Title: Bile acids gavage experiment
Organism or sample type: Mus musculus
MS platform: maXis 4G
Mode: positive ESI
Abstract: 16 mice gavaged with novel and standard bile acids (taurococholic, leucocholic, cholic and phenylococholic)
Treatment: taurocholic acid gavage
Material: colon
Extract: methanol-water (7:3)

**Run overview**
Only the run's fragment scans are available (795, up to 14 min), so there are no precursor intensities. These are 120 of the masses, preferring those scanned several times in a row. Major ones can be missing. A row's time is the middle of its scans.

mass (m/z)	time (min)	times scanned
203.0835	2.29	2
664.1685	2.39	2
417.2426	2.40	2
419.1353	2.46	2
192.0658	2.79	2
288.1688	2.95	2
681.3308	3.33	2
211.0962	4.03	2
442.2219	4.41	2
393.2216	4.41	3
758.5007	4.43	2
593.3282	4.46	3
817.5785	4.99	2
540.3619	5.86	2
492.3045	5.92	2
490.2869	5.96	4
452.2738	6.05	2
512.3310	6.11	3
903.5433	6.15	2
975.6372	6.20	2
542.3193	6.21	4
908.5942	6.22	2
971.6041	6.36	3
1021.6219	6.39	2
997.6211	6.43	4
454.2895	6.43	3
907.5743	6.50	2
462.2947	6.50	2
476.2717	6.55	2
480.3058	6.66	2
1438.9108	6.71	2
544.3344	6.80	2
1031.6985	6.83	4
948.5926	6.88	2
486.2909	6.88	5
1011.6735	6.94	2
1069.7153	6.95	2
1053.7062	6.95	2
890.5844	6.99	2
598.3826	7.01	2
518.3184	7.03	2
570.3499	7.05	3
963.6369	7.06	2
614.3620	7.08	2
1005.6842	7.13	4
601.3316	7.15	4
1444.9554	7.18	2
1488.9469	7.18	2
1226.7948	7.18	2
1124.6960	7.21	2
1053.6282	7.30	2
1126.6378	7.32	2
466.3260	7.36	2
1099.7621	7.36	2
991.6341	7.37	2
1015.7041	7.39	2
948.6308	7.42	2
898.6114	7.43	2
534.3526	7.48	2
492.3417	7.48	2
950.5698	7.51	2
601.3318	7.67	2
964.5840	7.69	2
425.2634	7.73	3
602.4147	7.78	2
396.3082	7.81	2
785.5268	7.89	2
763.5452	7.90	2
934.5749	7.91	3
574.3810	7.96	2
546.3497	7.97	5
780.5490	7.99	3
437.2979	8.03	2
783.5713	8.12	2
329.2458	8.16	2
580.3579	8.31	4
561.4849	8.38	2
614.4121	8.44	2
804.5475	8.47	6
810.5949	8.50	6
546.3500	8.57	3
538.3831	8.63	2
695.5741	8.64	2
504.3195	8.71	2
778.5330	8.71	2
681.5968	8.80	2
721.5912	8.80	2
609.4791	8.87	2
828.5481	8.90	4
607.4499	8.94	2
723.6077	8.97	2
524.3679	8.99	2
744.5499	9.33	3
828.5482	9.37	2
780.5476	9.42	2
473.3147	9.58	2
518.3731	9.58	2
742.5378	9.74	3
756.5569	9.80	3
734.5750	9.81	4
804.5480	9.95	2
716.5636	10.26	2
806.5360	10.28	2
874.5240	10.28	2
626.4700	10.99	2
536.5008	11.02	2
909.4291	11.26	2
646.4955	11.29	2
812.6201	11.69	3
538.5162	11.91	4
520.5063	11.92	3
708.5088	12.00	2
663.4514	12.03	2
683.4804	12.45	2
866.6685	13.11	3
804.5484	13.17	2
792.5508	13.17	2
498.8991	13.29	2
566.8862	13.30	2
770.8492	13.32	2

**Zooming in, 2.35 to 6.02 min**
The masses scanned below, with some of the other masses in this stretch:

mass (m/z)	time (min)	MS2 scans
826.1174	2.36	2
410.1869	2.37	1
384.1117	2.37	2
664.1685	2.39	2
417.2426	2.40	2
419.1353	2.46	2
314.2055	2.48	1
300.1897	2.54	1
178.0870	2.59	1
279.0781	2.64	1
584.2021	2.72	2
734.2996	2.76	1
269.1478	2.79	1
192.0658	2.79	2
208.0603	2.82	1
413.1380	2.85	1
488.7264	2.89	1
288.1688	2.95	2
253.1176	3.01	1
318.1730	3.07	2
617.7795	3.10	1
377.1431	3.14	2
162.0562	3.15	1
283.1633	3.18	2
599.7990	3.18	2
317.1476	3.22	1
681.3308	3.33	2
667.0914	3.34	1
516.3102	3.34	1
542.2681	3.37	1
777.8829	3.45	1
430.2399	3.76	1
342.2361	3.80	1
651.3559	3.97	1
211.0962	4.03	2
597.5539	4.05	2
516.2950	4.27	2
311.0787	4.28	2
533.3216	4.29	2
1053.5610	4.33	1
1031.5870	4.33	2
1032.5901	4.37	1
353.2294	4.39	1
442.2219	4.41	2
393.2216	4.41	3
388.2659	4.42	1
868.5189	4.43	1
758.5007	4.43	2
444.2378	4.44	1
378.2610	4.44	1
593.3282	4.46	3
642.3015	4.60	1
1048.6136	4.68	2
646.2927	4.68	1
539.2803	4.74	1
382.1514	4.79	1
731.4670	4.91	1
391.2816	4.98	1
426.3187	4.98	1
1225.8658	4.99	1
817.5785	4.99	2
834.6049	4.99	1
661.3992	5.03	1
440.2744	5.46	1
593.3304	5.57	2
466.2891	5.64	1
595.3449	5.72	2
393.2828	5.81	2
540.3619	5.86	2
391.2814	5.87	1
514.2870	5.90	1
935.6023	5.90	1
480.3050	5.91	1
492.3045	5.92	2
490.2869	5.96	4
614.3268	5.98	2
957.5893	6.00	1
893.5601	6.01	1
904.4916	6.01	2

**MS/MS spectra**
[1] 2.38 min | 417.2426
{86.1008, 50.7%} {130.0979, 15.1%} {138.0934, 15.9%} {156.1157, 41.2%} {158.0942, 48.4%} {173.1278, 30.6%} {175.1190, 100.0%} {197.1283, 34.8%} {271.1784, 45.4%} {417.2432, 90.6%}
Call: Ion C17H33N6O6+, likely [M+H]+ of C17H32N6O6; structure open. Confidence 0.86. Likely class: Polypeptides.
Peaks:
- 130.0979 C5H12N3O+
- 173.1278 C8H17N2O2+
- 175.1190 C6H15N4O2+
- 197.1283 C10H17N2O2+
- 417.2432 precursor

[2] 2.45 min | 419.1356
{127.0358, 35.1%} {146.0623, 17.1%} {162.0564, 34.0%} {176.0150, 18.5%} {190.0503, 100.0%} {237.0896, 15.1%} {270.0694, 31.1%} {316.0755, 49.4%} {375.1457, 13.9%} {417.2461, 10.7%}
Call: Tentative formulas, best first: C19H23N4O5S+ 0.48.

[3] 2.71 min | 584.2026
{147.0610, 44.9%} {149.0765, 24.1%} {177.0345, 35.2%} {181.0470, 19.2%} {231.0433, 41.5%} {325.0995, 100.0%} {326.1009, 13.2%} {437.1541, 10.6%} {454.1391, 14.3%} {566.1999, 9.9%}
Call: Ion formula probably C21H38N5O10S2+. Confidence 0.52.
Peaks:
- 181.0470 C5H13N2OS2+
- 454.1391 C18H24N5O7S+

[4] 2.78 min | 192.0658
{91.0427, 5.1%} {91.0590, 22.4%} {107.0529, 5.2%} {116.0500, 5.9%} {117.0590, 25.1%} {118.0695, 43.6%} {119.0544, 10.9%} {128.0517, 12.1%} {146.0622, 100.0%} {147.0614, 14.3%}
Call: The ion is C10H10NO3+. Some main peaks are unassigned, so the spectrum may be mixed.

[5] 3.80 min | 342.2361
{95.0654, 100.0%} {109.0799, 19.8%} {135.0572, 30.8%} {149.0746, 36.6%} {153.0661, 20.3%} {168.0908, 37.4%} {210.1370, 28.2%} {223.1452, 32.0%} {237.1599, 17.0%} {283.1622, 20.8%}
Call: No confident match or formula.

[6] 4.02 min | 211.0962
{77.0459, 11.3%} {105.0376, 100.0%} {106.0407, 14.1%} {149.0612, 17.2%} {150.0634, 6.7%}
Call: The ion is C11H15O4+. This scan alone may not settle the call. Some main peaks are unassigned, so the spectrum may be mixed.

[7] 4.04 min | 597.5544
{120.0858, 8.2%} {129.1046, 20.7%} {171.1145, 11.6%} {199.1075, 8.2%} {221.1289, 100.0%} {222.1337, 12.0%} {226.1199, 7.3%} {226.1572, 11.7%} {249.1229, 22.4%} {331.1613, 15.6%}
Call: Tentative formulas, best first: C36H73N2O4+ 0.19.

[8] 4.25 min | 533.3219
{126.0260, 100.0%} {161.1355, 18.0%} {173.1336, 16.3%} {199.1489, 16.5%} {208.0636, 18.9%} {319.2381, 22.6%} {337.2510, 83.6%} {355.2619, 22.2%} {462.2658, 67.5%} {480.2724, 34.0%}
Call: The ion is C26H49N2O7S+. Confidence 1.00. Likely class: Steroids and steroid derivatives.
Peaks:
- 161.1355 C9H21S+
- 199.1489 C15H19+
- 208.0636 C7H14NO4S+
- 319.2381 C19H31N2O2+
- 355.2619 C24H35O2+
- 462.2658 C26H40NO4S+

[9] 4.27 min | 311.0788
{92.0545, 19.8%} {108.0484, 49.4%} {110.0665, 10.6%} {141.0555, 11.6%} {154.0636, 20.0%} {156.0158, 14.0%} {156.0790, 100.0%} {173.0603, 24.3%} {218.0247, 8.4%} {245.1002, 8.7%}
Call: [M+H]+ of C12H14N4O4S, probably Sulfadimethoxine, COc1cc(NS(=O)(=O)c2ccc(N)cc2)nc(OC)n1. Confidence 0.78. Likely class: Benzene and substituted derivatives.
Peaks:
- 108.0484 C3H10NOS+
- 141.0555 C7H9O3+ (loss of C5H6N4OS)
- 156.0158 C5H4N2O4+•
Candidates for C12H14N4O4S [M+H]+, with the chance of each:
- Sulfadimethoxine, COc1cc(NS(=O)(=O)c2ccc(N)cc2)nc(OC)n1, p=0.78
- Sulfadoxine, COc1ncnc(NS(=O)(=O)c2ccc(N)cc2)c1OC, p=0.08
- sulphamoprine, COc1cc(OC)nc(NS(=O)(=O)c2ccc(N)cc2)n1, p=0.07
- not listed, p=0.07

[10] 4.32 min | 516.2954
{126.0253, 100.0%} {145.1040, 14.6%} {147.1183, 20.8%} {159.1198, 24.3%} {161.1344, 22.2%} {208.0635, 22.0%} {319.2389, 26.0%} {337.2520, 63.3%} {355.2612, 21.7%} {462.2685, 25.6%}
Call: The ion is C26H46NO7S+.

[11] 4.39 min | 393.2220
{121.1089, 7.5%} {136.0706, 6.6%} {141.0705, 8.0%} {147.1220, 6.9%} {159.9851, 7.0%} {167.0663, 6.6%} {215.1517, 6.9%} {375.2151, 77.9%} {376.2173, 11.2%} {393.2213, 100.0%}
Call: Losses from the precursor: H2O to 375.2151. Low-mass fragments fit 141.0705 C11H9+.

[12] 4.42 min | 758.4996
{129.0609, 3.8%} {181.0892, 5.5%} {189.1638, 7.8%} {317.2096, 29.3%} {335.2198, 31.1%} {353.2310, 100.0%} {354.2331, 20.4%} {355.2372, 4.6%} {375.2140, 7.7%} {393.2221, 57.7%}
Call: Tentatively 6-keto-PGF1a, CCCCCC(O)C=CC1C(O)CC(O)C1CC(=O)CCCCC(=O)O or a related isomer (C20H34O6, [2M+NH4]+). Another ion of the same compound would help confirm this. Confidence 0.59.
Peaks:
- 189.1638 C14H21+
- 317.2096 C20H29O3+
- 353.2310 C20H33O5+
- 393.2221 C29H29O+

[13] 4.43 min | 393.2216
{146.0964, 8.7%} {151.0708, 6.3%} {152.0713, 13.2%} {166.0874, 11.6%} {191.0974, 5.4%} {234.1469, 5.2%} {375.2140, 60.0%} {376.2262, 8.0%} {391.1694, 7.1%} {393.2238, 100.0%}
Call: Comes out with scan 12, and together they fit one molecule, C20H34O6, as [2M+NH4]+ there and [M+Na]+ here. Tentatively 6-keto-PGF1a, CCCCCC(O)C=CC1C(O)CC(O)C1CC(=O)CCCCC(=O)O (C20H34O6, [M+Na]+). This scan alone may not settle the call. Confidence 0.54.
Peaks:
- 375.2140 C20H32NaO5+ (loss of H2O)
- 393.2238 precursor
Candidates for C20H34O6 [M+Na]+, with the chance of each:
- 6-keto-PGF1a, CCCCCC(O)C=CC1C(O)CC(O)C1CC(=O)CCCCC(=O)O, p=0.54
- CCCCCC=CCC(O)C=CC(O)C1CC(O)C(CCCC(=O)O)O1, p=0.03
- not listed, p=0.43

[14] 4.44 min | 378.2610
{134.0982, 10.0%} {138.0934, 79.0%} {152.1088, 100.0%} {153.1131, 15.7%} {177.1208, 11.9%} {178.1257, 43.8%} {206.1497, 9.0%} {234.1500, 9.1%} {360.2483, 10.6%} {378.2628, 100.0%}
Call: Ion formula probably C22H36NO4+. Some main peaks are unassigned, so the spectrum may be mixed.

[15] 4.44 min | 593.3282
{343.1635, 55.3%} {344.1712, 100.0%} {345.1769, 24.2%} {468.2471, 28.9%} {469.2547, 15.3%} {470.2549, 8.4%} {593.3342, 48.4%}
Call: The ion is C33H45N4O6+. This scan alone may not settle the call.

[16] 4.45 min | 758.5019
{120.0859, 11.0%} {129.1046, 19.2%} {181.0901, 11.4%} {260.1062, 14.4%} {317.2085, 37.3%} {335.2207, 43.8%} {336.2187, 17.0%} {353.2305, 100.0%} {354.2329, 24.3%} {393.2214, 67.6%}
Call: Not annotated.

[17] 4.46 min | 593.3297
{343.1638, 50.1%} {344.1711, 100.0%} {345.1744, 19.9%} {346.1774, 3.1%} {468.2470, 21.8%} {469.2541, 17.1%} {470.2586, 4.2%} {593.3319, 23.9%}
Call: The ion is C33H45N4O6+. This scan alone may not settle the call.

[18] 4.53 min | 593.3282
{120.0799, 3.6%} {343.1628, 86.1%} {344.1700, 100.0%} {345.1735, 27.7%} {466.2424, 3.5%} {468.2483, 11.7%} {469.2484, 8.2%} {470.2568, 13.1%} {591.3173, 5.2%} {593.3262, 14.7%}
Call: Ion C33H45N4O6+, likely [M+H]+ of C33H44N4O6; structure open. Confidence 0.85. Likely class: Tetrapyrroles and derivatives.
Peaks:
- 343.1628 C14H23N4O6+
- 344.1700 C14H24N4O6+•
- 468.2483 C26H34N3O5+ (loss of C7H11NO)
- 469.2484 C30H33N2O3+
- 470.2568 C30H34N2O3+•
Candidates for C33H44N4O6 [M+H]+, with the chance of each:
- CCC1=C(C)C(=O)NC1CC1=NC(=Cc2[nH]c(CC3NC(=O)C(CC)C3C)c(C)c2CCC(=O)O)C(CCC(=O)O)=C1C (in silico), p=0.12
- CCC=C(C)C(Cc1[nH]c(C=C2N=C(CC3NC(=O)C(C)=C3CC)C(C)=C2CCC(=O)O)c(CCC(=O)O)c1C)NC=O, p=0.04
- not listed, p=0.84

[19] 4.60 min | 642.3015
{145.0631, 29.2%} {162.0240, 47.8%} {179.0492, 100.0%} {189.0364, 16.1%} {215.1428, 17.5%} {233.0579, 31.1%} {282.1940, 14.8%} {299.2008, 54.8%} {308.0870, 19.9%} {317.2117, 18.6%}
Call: Ion formula probably C30H48N3O10S+. Confidence 0.54. Likely class: Carboxylic acids and derivatives.
Peaks:
- 145.0631 C8H7N3+•
- 162.0240 C8H6N2S+•
- 215.1428 C15H19O+
- 282.1940 C15H26N2O3+•
- 299.2008 C20H27O2+
- 308.0870 C13H14N3O6+
- 317.2117 C20H29O3+
Candidates for C30H47N3O10S [M+H]+, with the chance of each:
- prostaglandin J2-S-(S)-glutathione, CCCCCC(O)C=CC1C(=O)CC(SCC(NC(=O)CCC(N)C(=O)O)C(=O)NCC(=O)O)C1CC=CCCCC(=O)O, p=0.21
- prostaglandin A2-S-(R)-glutathione, CCCCCC(O)C=CC1C(SCC(NC(=O)CCC(N)C(=O)O)C(=O)NCC(=O)O)CC(=O)C1CC=CCCCC(=O)O, p=0.14
- lipoxin C4, CCCCCC(O)C=CC=CC=CC=CC(SCC(NC(=O)CCC(N)C(=O)O)C(=O)NCC(=O)O)C(O)CCCC(=O)O, p=0.09
- not listed, p=0.56

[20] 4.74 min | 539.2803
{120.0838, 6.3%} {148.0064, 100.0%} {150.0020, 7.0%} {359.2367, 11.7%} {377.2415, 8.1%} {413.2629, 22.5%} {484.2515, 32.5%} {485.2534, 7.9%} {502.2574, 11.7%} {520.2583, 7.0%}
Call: [M+Na]+ of C26H45NO7S; probably Taurocholic acid, CC(CCC(=O)NCCS(=O)(=O)O)C1CCC2C3C(O)CC4CC(O)CCC4(C)C3CC(O)C12C or a near isomer. What was isolated is the M+1 isotope of that ion. Confidence 0.73.

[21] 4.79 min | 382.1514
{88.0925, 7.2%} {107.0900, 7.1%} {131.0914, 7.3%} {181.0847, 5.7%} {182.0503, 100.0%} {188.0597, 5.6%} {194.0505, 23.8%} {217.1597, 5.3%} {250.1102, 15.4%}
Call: [M+H]+ of C16H23N5O4S, probably CSc1nc(NCC=C(C)C)c2ncn(C3OC(CO)C(O)C3O)c2n1. Confidence 0.75. Likely class: Purine nucleosides.
Peaks:
- 182.0503 C6H8N5S+
- 188.0597 C5H10N5OS+ (loss of C11H14O3)
- 250.1102 C10H20NO4S+ (loss of C6H4N4)
Candidates for C16H23N5O4S [M+H]+, with the chance of each:
- CSc1nc(NCC=C(C)C)c2ncn(C3OC(CO)C(O)C3O)c2n1, p=0.75
- not listed, p=0.25

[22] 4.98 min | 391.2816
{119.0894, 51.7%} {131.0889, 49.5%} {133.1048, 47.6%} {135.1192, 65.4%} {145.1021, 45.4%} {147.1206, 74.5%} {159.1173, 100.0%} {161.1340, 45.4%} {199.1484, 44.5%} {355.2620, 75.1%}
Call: The ion is C24H39O4+. This scan alone may not settle the call. Some main peaks are unassigned, so the spectrum may be mixed.

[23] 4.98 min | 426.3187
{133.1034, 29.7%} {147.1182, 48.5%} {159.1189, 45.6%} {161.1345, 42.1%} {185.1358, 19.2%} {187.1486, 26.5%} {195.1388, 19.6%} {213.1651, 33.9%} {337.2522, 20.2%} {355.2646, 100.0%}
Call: The ion is C24H44NO5+. This scan alone may not settle the call.

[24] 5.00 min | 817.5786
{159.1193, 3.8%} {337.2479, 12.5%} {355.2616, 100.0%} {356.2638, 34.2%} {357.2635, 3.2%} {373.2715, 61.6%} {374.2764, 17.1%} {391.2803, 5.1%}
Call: The ion is C48H81O10+. This scan alone may not settle the call.

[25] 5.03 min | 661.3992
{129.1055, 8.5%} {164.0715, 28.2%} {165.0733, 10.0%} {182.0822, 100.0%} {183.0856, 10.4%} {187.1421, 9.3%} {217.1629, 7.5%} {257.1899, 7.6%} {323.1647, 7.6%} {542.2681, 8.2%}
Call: Not annotated.

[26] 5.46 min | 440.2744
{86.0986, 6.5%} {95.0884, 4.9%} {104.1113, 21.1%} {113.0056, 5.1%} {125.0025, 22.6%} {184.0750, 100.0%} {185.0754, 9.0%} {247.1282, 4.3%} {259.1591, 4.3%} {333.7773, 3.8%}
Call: Tentatively the lipid LPC 12:0 (C20H42NO7P, [M+H]+). This scan alone may not settle the call. Confidence 0.64.
Peaks:
- 184.0750 C12H10NO+

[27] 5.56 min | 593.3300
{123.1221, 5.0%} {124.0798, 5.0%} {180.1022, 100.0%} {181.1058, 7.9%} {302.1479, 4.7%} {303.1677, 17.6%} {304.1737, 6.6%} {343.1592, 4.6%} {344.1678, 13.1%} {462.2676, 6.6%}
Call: Ion C33H45N4O6+, likely [M+H]+ of C33H44N4O6; structure open. Confidence 0.83. Likely class: Tetrapyrroles and derivatives. This scan alone may not settle the call.
Peaks:
- 180.1022 C10H14NO2+
- 344.1678 C14H24N4O6+•
Candidates for C33H44N4O6 [M+H]+, with the chance of each:
- Urobilinogen, CCC1=C(C)C(Cc2[nH]c(Cc3[nH]c(CC4NC(=O)C(C)=C4CC)c(C)c3CCC(=O)O)c(CCC(=O)O)c2C)NC1=O, p=0.38
- CCC1=C(C)C(Cc2[nH]c(Cc3[nH]c(CC4NC(=O)C(CC)=C4C)c(C)c3CCC(=O)O)c(CCC(=O)O)c2C)NC1=O, p=0.03
- CCC1=C(C)C(Cc2[nH]c(Cc3[nH]c(C=C4NC(=O)C(C)C4CC)c(C)c3CCC(=O)O)c(CCC(=O)O)c2C)NC1=O, p=0.03
- not listed, p=0.56

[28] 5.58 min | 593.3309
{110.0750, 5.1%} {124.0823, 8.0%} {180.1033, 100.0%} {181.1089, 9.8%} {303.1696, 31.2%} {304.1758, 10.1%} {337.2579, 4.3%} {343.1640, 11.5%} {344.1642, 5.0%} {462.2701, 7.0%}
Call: Ion formula probably C33H45N4O6+. This scan alone may not settle the call.

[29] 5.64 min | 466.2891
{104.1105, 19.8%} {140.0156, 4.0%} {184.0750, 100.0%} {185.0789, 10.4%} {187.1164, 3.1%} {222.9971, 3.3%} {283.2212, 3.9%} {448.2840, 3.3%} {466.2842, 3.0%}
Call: Tentatively the lipid LPC 14:1 (C22H44NO7P, [M+H]+). This scan alone may not settle the call. Confidence 0.58.
Peaks:
- 184.0750 C12H10NO+

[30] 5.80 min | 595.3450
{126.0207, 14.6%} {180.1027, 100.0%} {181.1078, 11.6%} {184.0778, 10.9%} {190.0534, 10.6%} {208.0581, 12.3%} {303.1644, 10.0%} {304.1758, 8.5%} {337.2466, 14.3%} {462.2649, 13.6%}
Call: Ion formula probably C33H47N4O6+. Confidence 0.54. Likely class: Tetrapyrroles and derivatives.
Peaks:
- 180.1027 C10H14NO2+
- 208.0581 C8H8N4O3+•
- 304.1758 C14H26NO6+
- 462.2649 C29H36NO4+ (loss of C4H11N3O2)

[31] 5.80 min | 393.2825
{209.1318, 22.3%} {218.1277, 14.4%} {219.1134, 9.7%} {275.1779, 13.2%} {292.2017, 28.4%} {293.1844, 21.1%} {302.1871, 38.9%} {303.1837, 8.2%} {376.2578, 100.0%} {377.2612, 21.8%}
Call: Tentatively CC(C)(C)C(=O)Nc1cc(NC(=O)C(C)(C)C)cc(NC(=O)C(C)(C)C)c1 (C21H33N3O3, [M+NH4]+). Confidence 0.64. Likely class: Benzene and substituted derivatives.
Peaks:
- 209.1318 C16H17+
- 218.1277 C12H16N3O+ (loss of C9H21NO2)
- 219.1134 C12H15N2O2+ (loss of C9H22N2O)
- 292.2017 C16H26N3O2+ (loss of C5H11NO)
- 302.1871 C19H26O3+•
- 376.2578 C21H34N3O3+ (loss of NH3)
Candidates for C21H33N3O3 [M+NH4]+, with the chance of each:
- CC(C)(C)C(=O)Nc1cc(NC(=O)C(C)(C)C)cc(NC(=O)C(C)(C)C)c1, p=0.64
- N-[3,5-bis(2-methylbutanoylamino)phenyl]-2-methylbutanamide, CCC(C)C(=O)Nc1cc(NC(=O)C(C)CC)cc(NC(=O)C(C)CC)c1, p=0.05
- not listed, p=0.31

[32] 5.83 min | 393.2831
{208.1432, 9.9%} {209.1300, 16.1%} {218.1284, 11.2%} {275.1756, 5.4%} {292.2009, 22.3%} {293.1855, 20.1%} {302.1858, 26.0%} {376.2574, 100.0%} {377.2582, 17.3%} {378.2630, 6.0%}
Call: The ion is C21H37N4O3+.

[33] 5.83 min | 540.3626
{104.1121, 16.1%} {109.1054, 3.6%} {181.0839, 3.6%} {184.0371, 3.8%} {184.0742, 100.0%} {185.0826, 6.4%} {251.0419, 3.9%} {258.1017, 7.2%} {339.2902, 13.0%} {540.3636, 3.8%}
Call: Ion formula probably C26H55NO8P+. Confidence 0.76.
Peaks:
- 184.0742 C5H15NO4P+
- 339.2902 C21H39O3+
- 540.3636 precursor

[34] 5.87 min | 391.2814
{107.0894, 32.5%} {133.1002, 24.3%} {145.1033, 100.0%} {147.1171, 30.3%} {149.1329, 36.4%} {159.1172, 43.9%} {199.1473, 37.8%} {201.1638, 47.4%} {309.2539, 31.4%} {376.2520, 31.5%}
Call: The ion is C24H39O4+. Some main peaks are unassigned, so the spectrum may be mixed.

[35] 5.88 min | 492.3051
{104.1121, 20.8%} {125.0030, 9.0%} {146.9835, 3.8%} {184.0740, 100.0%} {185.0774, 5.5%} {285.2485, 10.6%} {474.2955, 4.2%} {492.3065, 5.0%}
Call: Ion C24H47NO7P+, likely [M+H]+ of C24H46NO7P; structure open. Confidence 0.81. Likely class: Glycerophospholipids. This scan alone may not settle the call.
Peaks:
- 184.0740 C5H15NO4P+
- 492.3065 precursor

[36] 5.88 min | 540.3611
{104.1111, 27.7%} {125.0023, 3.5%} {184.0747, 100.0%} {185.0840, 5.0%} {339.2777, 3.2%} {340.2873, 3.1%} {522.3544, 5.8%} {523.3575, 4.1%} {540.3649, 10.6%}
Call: Ion formula probably C26H55NO8P+. This scan alone may not settle the call.

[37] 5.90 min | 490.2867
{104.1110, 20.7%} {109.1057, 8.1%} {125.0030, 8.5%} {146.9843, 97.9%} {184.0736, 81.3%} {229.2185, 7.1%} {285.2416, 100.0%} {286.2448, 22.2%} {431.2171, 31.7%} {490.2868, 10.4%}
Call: Tentatively the lipid LPC 14:0 (C22H46NO7P, [M+Na]+). Confidence 0.51.
Peaks:
- 146.9843 C4H4O4P+
- 285.2416 C17H33O3+
- 431.2171 C19H37NaO7P+ (loss of C3H9N)
- 490.2868 precursor

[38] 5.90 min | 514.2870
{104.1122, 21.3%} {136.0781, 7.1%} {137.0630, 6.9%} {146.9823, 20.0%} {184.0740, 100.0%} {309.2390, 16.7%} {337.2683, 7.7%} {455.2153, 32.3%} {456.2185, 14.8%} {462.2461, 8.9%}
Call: Elutes with scan 35, and together they fit one molecule, C24H46NO7P, as [M+H]+ there and [M+Na]+ here. So this ion is probably C24H46NNaO7P+.
Peaks:
- 146.9823 C2H5NaO4P+
- 309.2390 C17H34NaO3+
- 455.2153 C21H37NaO7P+ (loss of C3H9N)

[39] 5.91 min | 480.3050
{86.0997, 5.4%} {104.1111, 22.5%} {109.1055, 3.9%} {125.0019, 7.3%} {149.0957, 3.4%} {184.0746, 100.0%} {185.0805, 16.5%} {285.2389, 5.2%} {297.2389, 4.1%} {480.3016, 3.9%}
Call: The ion is C23H47NO7P+. This scan alone may not settle the call.

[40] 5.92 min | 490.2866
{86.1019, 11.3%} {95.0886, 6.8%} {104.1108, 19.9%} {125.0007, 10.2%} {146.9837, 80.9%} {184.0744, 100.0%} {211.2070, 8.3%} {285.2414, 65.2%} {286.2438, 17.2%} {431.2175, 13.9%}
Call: The ion is C22H46NNaO7P+. This scan alone may not settle the call. Confidence 0.93.
Peaks:
- 146.9837 C4H4O4P+
- 285.2414 C17H33O3+
- 431.2175 C19H37NaO7P+ (loss of C3H9N)

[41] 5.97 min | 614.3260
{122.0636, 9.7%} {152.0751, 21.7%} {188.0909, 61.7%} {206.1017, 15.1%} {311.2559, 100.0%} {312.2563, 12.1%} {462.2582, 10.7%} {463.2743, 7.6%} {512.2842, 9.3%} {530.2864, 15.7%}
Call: Ion formula probably C27H53NO12P+. Confidence 0.59.
Peaks:
- 188.0909 C8H14NO4+
- 206.1017 C8H16NO5+
- 512.2842 C26H42NO9+
- 530.2864 C26H45NO8P+
Candidates for C27H52NO12P [M+H]+, with the chance of each:
- CCCCCCC=CCCCCCCCC(=O)OCC(O)COP(=O)(O)OCCNCC1(O)OCC(O)C(O)C1O (in silico), p=0.09
- CCCCCCC=CCCCCCCCC(=O)OC(CO)COP(=O)(O)OCCNCC1(O)OCC(O)C(O)C1O (in silico), p=0.04
- not listed, p=0.87

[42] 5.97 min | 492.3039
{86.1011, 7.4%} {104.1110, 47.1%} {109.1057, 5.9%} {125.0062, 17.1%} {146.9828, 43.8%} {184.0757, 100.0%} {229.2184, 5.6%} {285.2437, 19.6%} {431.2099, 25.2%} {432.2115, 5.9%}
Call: The ion is C24H47NO7P+. This scan alone may not settle the call.

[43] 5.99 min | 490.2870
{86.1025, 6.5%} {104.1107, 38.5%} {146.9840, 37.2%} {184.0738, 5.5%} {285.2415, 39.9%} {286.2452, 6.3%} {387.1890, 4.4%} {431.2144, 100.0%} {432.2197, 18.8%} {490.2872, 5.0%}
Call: The ion is C22H46NNaO7P+. This scan alone may not settle the call.

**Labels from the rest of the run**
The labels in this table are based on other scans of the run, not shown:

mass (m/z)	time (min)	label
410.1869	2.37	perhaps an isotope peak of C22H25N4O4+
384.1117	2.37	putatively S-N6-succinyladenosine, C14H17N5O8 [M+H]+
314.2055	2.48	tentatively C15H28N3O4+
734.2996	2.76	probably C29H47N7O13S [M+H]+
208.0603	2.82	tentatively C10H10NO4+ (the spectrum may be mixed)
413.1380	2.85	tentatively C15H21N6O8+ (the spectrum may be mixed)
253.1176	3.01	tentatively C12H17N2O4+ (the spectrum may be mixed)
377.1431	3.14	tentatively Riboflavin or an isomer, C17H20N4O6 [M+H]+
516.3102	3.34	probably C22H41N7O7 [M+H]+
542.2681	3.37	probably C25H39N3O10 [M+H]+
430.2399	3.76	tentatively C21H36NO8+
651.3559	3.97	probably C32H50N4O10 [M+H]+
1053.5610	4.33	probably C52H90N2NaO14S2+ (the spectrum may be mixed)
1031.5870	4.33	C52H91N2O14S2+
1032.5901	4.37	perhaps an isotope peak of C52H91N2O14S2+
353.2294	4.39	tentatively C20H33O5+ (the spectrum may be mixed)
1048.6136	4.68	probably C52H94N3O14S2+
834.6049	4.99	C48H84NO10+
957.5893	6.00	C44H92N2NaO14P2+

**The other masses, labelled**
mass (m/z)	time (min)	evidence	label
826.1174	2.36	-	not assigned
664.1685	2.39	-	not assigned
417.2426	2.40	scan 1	probably C17H32N6O6 [M+H]+
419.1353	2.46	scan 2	not assigned
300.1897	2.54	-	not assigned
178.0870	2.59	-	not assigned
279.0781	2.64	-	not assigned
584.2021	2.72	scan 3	tentatively C21H38N5O10S2+
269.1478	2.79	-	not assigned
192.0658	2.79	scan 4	probably C10H10NO3+ (the spectrum may be mixed)
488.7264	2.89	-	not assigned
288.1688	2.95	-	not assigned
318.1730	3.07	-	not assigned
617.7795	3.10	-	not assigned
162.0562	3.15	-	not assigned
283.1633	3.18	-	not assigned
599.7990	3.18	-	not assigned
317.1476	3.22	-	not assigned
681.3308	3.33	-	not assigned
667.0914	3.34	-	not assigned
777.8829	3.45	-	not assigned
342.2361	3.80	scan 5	not assigned
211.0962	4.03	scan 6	probably C11H15O4+ (the spectrum may be mixed)
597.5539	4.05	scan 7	not assigned
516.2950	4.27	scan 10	probably C26H46NO7S+
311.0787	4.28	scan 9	likely Sulfadimethoxine, C12H14N4O4S [M+H]+, often an added standard
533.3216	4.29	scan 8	C26H49N2O7S+
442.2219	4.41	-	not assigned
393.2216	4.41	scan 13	tentatively 6-keto-PGF1a, C20H34O6 [M+Na]+
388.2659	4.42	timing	probably [M+NH4]+ of the molecule that gives 393.2216 (tentatively 6-keto-PGF1a)
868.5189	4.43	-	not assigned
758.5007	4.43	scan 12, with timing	probably [2M+NH4]+ of the molecule that gives 393.2216 (tentatively 6-keto-PGF1a)
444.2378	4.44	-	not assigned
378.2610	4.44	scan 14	tentatively C22H36NO4+ (the spectrum may be mixed)
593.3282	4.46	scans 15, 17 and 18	probably C33H44N4O6 [M+H]+
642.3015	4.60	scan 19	tentatively C30H48N3O10S+
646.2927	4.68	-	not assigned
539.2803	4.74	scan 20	perhaps an isotope peak of C26H45NNaO7S+
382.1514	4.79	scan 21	likely CSc1nc(NCC=C(C)C)c2ncn(C3OC(CO)C(O)C3O)c2n1, C16H23N5O4S [M+H]+
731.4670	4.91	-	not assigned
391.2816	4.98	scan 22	probably C24H39O4+ (the spectrum may be mixed)
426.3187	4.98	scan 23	probably C24H44NO5+
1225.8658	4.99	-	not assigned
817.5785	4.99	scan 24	probably C48H81O10+
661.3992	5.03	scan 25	not assigned
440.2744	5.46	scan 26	tentatively LPC 12:0, C20H42NO7P [M+H]+, often an added standard
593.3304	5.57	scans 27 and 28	probably C33H44N4O6 [M+H]+
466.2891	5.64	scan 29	tentatively LPC 14:1, C22H44NO7P [M+H]+
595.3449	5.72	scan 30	tentatively C33H47N4O6+
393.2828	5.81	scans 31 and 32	tentatively CC(C)(C)C(=O)Nc1cc(NC(=O)C(C)(C)C)cc(NC(=O)C(C)(C)C)c1, C21H33N3O3 [M+NH4]+, usually a lab contaminant
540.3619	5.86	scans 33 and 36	tentatively C26H55NO8P+
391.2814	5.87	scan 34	probably C24H39O4+ (the spectrum may be mixed)
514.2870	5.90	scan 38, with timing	probably [M+Na]+ of the molecule that gives 492.3045 (C24H46NO7P)
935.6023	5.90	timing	probably [2M+H]+ of the molecule that gives 490.2869 (tentatively LPC 14:0)
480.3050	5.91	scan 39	probably C23H47NO7P+
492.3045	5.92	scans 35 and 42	probably C24H46NO7P [M+H]+
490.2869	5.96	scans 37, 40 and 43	tentatively LPC 14:0, C22H46NO7P [M+Na]+
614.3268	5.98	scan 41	tentatively C27H53NO12P+
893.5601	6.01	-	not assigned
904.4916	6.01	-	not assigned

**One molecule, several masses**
- At 4.41 min, 3 masses probably come from one molecule, tentatively 6-keto-PGF1a (C20H34O6): 393.2216 [M+Na]+, 388.2659 [M+NH4]+ and 758.5007 [2M+NH4]+.
- At 5.92 min, 2 masses probably come from one molecule, C24H46NO7P: 492.3045 [M+H]+ and 514.2870 [M+Na]+.
- At 5.96 min, 2 masses probably come from one molecule, tentatively LPC 14:0 (C22H46NO7P): 490.2869 [M+Na]+ and 935.6023 [2M+H]+.